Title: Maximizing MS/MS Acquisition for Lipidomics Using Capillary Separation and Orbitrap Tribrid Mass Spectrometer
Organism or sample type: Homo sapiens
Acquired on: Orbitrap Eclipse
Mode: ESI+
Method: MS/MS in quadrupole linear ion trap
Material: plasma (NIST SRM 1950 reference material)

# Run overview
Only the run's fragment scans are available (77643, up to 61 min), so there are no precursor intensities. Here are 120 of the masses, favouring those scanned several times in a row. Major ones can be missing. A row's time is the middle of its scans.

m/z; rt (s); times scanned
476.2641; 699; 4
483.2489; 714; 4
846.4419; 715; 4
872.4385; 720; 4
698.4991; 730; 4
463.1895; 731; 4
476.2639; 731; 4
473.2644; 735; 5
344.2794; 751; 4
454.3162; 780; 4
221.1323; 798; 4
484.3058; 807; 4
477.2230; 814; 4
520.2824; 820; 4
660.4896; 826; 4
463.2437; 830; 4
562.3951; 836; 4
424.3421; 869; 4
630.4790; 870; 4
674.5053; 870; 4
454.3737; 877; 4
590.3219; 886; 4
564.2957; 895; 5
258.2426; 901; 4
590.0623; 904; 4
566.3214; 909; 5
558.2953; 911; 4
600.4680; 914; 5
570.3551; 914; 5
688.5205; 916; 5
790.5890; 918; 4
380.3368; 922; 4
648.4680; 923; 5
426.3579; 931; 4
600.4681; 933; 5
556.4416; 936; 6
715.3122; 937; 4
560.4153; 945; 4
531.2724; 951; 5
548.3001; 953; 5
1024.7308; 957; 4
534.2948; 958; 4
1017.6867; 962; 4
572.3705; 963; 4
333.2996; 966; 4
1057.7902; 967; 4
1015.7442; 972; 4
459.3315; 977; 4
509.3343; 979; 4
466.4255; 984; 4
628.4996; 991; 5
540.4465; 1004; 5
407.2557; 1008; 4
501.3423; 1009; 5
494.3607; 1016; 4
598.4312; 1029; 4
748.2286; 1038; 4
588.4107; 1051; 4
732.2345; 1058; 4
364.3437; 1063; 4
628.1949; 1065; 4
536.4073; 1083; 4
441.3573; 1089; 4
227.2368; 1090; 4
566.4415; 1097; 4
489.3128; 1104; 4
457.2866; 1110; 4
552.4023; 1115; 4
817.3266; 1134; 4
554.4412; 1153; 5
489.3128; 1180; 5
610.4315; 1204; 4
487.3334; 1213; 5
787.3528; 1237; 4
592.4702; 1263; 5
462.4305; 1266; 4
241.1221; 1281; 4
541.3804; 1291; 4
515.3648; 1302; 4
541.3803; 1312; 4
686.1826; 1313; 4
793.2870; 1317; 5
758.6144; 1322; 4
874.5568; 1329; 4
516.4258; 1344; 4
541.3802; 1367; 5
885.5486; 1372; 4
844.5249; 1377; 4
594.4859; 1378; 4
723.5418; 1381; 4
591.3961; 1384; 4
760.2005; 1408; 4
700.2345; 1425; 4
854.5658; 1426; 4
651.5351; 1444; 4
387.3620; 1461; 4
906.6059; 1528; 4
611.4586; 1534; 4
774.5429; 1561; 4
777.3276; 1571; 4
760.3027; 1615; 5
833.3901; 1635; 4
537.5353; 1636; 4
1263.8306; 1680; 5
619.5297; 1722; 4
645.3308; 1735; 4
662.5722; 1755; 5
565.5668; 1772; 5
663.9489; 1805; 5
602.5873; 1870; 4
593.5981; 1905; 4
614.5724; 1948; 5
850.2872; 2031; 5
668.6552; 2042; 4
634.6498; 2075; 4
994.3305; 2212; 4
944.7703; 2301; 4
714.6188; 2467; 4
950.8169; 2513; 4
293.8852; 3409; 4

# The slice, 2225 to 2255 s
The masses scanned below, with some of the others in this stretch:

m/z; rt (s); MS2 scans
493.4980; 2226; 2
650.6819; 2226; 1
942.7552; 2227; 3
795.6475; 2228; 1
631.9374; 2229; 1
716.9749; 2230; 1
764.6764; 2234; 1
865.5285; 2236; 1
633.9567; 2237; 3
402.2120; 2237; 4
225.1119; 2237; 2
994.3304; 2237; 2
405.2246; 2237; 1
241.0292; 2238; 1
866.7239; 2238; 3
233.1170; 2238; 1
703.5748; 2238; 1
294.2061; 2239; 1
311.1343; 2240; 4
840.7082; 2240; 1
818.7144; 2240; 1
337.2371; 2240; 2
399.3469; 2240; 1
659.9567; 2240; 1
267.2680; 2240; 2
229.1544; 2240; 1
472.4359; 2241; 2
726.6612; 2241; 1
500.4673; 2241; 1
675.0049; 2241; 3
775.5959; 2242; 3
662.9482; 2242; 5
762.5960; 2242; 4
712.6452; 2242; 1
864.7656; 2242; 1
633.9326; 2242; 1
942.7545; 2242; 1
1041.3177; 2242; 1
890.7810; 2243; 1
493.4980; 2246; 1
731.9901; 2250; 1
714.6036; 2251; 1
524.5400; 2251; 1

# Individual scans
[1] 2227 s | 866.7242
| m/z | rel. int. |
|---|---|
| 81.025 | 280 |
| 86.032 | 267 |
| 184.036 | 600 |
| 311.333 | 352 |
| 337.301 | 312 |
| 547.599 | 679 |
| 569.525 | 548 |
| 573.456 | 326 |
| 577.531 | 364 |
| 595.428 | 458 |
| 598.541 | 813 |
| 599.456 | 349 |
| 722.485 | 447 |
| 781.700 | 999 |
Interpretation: Ion formula probably C55H96NO6+.

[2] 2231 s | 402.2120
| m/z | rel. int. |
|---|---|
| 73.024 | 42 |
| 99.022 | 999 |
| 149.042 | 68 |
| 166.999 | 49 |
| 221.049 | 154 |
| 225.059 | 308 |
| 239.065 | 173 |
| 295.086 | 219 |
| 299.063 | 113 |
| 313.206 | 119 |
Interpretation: Likely siloxane background ion. A better scan would help confirm this. (p = 0.93)

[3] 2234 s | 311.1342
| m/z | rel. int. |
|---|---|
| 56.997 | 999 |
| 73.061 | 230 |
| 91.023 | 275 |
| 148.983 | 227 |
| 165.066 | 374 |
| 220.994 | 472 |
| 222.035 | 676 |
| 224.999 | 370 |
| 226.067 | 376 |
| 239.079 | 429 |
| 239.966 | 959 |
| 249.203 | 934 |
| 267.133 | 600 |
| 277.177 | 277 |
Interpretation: Likely siloxane background ion. A better scan would help confirm this. (p = 0.93)

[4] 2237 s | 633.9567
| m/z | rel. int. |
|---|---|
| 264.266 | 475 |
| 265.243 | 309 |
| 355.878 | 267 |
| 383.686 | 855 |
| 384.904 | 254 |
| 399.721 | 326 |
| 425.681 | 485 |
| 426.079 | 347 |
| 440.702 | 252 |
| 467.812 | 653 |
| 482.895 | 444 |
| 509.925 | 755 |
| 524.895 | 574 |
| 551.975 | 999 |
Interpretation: Likely inorganic or metal-containing ion. (p = 0.65)

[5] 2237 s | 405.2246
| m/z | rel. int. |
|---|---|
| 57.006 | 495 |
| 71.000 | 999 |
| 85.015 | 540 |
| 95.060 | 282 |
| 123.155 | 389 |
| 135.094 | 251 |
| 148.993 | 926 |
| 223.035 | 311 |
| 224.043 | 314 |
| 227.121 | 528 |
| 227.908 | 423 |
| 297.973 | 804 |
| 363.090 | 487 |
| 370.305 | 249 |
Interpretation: Ion formula probably C21H34NaO6+. This ion alone may not settle the call. Much of the strong signal is not assigned to this ion.

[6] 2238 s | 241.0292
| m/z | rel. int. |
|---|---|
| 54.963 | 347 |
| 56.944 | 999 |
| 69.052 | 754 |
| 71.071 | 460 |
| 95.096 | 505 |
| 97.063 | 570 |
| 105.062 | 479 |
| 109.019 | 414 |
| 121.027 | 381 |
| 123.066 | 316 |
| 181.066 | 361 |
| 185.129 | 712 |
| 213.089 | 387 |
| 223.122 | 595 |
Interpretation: No confident formula. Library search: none.

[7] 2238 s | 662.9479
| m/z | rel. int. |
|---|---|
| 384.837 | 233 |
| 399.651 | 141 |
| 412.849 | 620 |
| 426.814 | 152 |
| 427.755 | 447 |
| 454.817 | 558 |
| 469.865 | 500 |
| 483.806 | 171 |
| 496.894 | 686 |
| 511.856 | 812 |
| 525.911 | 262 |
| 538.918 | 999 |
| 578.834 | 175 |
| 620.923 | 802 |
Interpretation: Likely inorganic or metal-containing ion. (p = 0.65)

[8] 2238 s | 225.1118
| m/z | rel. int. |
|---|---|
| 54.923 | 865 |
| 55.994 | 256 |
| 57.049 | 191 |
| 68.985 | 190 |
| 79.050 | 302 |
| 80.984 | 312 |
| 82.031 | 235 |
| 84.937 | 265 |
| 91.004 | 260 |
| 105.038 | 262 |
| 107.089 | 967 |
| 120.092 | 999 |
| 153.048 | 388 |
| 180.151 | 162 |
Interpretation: Composition C12H17O4+; not identified further. A better scan would help confirm this. Much of the strong signal is not assigned to this ion.

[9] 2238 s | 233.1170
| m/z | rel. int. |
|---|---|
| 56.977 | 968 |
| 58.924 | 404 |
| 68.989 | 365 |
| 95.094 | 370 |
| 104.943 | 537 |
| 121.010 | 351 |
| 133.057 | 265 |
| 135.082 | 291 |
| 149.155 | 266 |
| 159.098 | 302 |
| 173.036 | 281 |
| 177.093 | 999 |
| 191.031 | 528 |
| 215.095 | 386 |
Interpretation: Ion formula probably C14H17O3+. The call may need more than this one scan. Much of the strong signal is not assigned to this ion.

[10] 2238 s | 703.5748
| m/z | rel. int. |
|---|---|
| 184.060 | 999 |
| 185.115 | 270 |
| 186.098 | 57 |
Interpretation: Ion formula probably C39H80N2O6P+. A better scan would help confirm this.

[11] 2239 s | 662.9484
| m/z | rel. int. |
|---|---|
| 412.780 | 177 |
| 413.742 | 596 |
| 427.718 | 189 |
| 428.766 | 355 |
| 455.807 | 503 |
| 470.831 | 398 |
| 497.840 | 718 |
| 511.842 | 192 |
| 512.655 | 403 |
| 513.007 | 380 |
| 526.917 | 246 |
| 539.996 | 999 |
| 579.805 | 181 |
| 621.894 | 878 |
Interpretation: Likely inorganic or metal-containing ion. (p = 0.65)

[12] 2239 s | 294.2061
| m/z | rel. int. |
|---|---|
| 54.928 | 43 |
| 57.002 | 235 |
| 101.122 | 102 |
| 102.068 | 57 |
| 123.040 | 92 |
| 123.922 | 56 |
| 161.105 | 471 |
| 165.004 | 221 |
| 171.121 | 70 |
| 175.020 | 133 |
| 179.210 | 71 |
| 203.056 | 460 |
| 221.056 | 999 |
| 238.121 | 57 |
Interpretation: Ion formula probably C17H28NO3+. Much of the strong signal is not assigned to this ion.

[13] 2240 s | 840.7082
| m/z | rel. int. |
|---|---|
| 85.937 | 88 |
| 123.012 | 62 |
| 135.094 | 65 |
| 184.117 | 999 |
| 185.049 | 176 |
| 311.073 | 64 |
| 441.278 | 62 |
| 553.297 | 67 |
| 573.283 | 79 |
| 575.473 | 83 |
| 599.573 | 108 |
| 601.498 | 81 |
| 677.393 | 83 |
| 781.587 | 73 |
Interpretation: Ion formula probably C53H94NO6+. Much of the strong signal is not assigned to this ion.

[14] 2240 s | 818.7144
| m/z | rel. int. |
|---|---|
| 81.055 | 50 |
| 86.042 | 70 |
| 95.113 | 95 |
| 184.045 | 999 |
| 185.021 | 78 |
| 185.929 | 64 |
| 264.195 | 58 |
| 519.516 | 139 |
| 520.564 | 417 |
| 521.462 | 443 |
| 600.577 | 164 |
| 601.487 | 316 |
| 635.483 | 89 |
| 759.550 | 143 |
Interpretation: Ion formula probably C51H94NO6+. What was isolated is the M+2 isotope of that ion.

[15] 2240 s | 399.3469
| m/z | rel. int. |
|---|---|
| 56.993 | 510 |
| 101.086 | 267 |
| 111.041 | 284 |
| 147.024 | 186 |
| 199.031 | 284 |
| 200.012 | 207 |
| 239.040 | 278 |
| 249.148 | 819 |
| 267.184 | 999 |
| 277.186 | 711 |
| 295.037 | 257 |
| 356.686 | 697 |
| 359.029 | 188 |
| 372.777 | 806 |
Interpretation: No confident formula. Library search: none.

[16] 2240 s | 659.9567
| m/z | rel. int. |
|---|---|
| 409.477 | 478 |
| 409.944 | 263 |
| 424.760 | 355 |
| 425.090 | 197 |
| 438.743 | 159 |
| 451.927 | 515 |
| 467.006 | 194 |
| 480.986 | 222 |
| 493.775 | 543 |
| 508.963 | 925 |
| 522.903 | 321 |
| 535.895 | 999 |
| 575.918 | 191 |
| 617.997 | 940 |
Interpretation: Likely inorganic or metal-containing ion. (p = 0.65)

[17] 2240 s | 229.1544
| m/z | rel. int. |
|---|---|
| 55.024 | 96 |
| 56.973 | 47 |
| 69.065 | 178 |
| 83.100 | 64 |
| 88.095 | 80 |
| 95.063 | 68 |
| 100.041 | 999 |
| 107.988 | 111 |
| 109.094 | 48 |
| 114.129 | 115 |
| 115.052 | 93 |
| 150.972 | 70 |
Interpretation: Ion formula probably C11H21N2O3+. A better scan would help confirm this. Much of the strong signal is not assigned to this ion.

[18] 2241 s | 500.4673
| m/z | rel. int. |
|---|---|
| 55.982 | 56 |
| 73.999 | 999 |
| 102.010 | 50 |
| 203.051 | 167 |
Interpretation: Ion formula probably C30H62NO4+. (p = 0.59)

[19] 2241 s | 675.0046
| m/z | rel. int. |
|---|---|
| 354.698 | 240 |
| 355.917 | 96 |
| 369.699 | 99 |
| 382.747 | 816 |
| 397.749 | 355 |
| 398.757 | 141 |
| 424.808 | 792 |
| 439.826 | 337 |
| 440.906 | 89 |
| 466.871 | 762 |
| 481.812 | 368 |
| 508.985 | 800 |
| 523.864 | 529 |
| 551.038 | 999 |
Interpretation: Likely inorganic or metal-containing ion. (p = 0.65)

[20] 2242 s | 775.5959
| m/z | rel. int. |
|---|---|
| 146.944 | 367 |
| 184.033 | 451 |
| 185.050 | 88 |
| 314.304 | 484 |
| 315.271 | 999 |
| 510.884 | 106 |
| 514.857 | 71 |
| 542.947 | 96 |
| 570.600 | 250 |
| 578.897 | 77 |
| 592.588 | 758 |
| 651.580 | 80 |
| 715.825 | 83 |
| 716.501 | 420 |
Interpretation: Ion formula probably C42H84N2O8P+.

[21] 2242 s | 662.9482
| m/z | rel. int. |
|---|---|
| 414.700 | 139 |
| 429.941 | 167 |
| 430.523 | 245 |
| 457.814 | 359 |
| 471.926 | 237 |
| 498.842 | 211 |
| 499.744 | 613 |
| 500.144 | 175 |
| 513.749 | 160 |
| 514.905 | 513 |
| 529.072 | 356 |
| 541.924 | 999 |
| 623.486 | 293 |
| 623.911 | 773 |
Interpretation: Likely inorganic or metal-containing ion. (p = 0.65)

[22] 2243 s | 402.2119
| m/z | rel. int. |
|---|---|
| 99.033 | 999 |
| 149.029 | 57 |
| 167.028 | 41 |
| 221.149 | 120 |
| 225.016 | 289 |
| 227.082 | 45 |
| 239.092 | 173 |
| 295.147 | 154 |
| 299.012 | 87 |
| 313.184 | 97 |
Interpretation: Likely siloxane background ion. A better scan would help confirm this. (p = 0.93)

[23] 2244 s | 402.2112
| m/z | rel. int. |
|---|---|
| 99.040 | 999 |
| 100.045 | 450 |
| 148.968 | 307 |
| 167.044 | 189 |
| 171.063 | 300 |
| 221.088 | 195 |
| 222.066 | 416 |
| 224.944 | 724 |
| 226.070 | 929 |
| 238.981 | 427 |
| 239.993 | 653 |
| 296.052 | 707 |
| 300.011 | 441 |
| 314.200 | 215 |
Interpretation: Likely siloxane background ion. A better scan would help confirm this. (p = 0.93)

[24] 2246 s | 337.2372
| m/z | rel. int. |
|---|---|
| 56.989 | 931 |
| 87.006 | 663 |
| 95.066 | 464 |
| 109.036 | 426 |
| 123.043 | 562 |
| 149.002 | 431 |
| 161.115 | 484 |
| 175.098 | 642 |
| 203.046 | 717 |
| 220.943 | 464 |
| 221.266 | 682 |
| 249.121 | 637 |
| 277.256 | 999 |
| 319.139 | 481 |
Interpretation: Ion formula probably C20H33O4+. Much of the strong signal is not assigned to this ion.

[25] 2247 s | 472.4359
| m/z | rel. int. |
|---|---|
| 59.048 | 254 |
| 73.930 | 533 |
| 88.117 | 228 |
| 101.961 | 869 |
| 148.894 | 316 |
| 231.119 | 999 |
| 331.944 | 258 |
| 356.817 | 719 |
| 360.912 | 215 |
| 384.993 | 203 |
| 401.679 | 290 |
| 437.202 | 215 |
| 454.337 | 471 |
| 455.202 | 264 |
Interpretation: Ion formula probably C28H58NO4+. A better scan would help confirm this. Much of the strong signal is not assigned to this ion.

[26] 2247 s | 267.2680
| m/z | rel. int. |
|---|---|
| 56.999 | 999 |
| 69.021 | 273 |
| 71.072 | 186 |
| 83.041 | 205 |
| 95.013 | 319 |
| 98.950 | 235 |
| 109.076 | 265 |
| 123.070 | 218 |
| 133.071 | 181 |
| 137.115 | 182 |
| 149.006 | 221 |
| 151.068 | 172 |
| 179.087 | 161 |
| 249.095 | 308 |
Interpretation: No confident formula. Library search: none.

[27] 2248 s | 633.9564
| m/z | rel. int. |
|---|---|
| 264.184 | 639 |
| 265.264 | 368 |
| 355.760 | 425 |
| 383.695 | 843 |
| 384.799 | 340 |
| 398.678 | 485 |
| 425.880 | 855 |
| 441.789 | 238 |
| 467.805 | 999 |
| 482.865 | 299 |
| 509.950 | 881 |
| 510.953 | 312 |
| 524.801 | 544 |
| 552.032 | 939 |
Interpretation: Likely inorganic or metal-containing ion. (p = 0.65)

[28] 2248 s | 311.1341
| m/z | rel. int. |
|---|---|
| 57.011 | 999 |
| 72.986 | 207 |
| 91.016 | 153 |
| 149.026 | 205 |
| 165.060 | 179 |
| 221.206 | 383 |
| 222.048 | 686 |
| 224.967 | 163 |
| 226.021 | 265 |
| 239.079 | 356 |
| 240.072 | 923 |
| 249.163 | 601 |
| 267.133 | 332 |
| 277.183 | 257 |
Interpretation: Likely siloxane background ion. A better scan would help confirm this. (p = 0.93)

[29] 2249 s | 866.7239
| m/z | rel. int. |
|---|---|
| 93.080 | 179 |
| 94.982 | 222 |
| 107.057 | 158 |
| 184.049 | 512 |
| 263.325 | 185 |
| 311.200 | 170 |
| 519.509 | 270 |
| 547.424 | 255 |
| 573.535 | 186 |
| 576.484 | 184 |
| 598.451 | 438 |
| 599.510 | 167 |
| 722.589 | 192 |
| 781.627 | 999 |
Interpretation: Ion formula probably C55H96NO6+.

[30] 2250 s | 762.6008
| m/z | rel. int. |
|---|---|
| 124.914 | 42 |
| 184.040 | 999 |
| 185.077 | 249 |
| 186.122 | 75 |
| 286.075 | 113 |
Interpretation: Ion formula probably C42H85NO8P+.

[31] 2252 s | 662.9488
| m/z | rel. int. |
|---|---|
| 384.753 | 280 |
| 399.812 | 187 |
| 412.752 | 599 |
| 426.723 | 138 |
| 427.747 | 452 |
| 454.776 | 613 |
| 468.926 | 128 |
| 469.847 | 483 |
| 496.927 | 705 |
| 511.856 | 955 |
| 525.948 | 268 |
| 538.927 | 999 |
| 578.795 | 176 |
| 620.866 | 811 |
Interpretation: Likely inorganic or metal-containing ion. (p = 0.65)

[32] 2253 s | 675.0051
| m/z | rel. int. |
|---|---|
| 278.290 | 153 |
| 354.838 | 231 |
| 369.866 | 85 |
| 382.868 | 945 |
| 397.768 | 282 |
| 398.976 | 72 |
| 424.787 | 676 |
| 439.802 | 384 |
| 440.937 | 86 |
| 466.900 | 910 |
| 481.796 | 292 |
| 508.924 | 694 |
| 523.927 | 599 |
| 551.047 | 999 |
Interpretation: Likely inorganic or metal-containing ion. (p = 0.65)

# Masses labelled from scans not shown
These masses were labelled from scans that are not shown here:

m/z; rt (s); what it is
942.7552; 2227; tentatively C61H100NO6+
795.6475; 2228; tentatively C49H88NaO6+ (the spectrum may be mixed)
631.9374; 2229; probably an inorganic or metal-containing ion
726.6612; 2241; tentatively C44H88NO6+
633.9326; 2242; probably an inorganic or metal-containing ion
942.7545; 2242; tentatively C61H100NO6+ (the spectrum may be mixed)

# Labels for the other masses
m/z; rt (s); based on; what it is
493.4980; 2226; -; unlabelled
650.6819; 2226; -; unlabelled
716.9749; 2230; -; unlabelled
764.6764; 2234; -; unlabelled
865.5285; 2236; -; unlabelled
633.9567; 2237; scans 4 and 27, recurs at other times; probably an inorganic or metal-containing ion (perhaps background, or a peak's tail)
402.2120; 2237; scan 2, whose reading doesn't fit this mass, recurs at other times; unlabelled (perhaps background, or a peak's tail)
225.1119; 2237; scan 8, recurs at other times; probably C12H17O4+ (the spectrum may be mixed) (perhaps background, or a peak's tail)
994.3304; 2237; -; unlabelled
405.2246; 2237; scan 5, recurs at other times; tentatively C21H34NaO6+ (the spectrum may be mixed) (perhaps background, or a peak's tail)
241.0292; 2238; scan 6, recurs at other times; unlabelled (perhaps background, or a peak's tail)
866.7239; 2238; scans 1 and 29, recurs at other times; tentatively C55H96NO6+ (perhaps background, or a peak's tail)
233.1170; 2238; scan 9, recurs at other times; tentatively C14H17O3+ (the spectrum may be mixed) (perhaps background, or a peak's tail)
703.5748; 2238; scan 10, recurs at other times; tentatively C39H80N2O6P+ (perhaps background, or a peak's tail)
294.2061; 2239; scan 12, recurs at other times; tentatively C17H28NO3+ (the spectrum may be mixed) (perhaps background, or a peak's tail)
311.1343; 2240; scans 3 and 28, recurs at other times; probably a siloxane background ion (perhaps background, or a peak's tail)
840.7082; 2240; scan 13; tentatively C53H94NO6+ (the spectrum may be mixed)
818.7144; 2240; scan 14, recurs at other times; perhaps an isotope peak of C51H94NO6+ (perhaps background, or a peak's tail)
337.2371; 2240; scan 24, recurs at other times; tentatively C20H33O4+ (the spectrum may be mixed) (perhaps background, or a peak's tail)
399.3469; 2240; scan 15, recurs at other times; unlabelled (perhaps background, or a peak's tail)
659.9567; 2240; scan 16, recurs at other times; probably an inorganic or metal-containing ion (perhaps background, or a peak's tail)
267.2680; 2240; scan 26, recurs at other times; unlabelled (perhaps background, or a peak's tail)
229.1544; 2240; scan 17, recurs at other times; tentatively C11H21N2O3+ (the spectrum may be mixed) (perhaps background, or a peak's tail)
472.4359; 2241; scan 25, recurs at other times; tentatively C28H58NO4+ (the spectrum may be mixed) (perhaps background, or a peak's tail)
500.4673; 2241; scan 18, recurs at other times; tentatively C30H62NO4+ (perhaps background, or a peak's tail)
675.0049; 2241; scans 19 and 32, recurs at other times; probably an inorganic or metal-containing ion (perhaps background, or a peak's tail)
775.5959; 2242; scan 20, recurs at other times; tentatively C42H84N2O8P+ (perhaps background, or a peak's tail)
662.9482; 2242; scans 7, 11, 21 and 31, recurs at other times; probably an inorganic or metal-containing ion (perhaps background, or a peak's tail)
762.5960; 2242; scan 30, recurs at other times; tentatively C42H85NO8P+ (perhaps background, or a peak's tail)
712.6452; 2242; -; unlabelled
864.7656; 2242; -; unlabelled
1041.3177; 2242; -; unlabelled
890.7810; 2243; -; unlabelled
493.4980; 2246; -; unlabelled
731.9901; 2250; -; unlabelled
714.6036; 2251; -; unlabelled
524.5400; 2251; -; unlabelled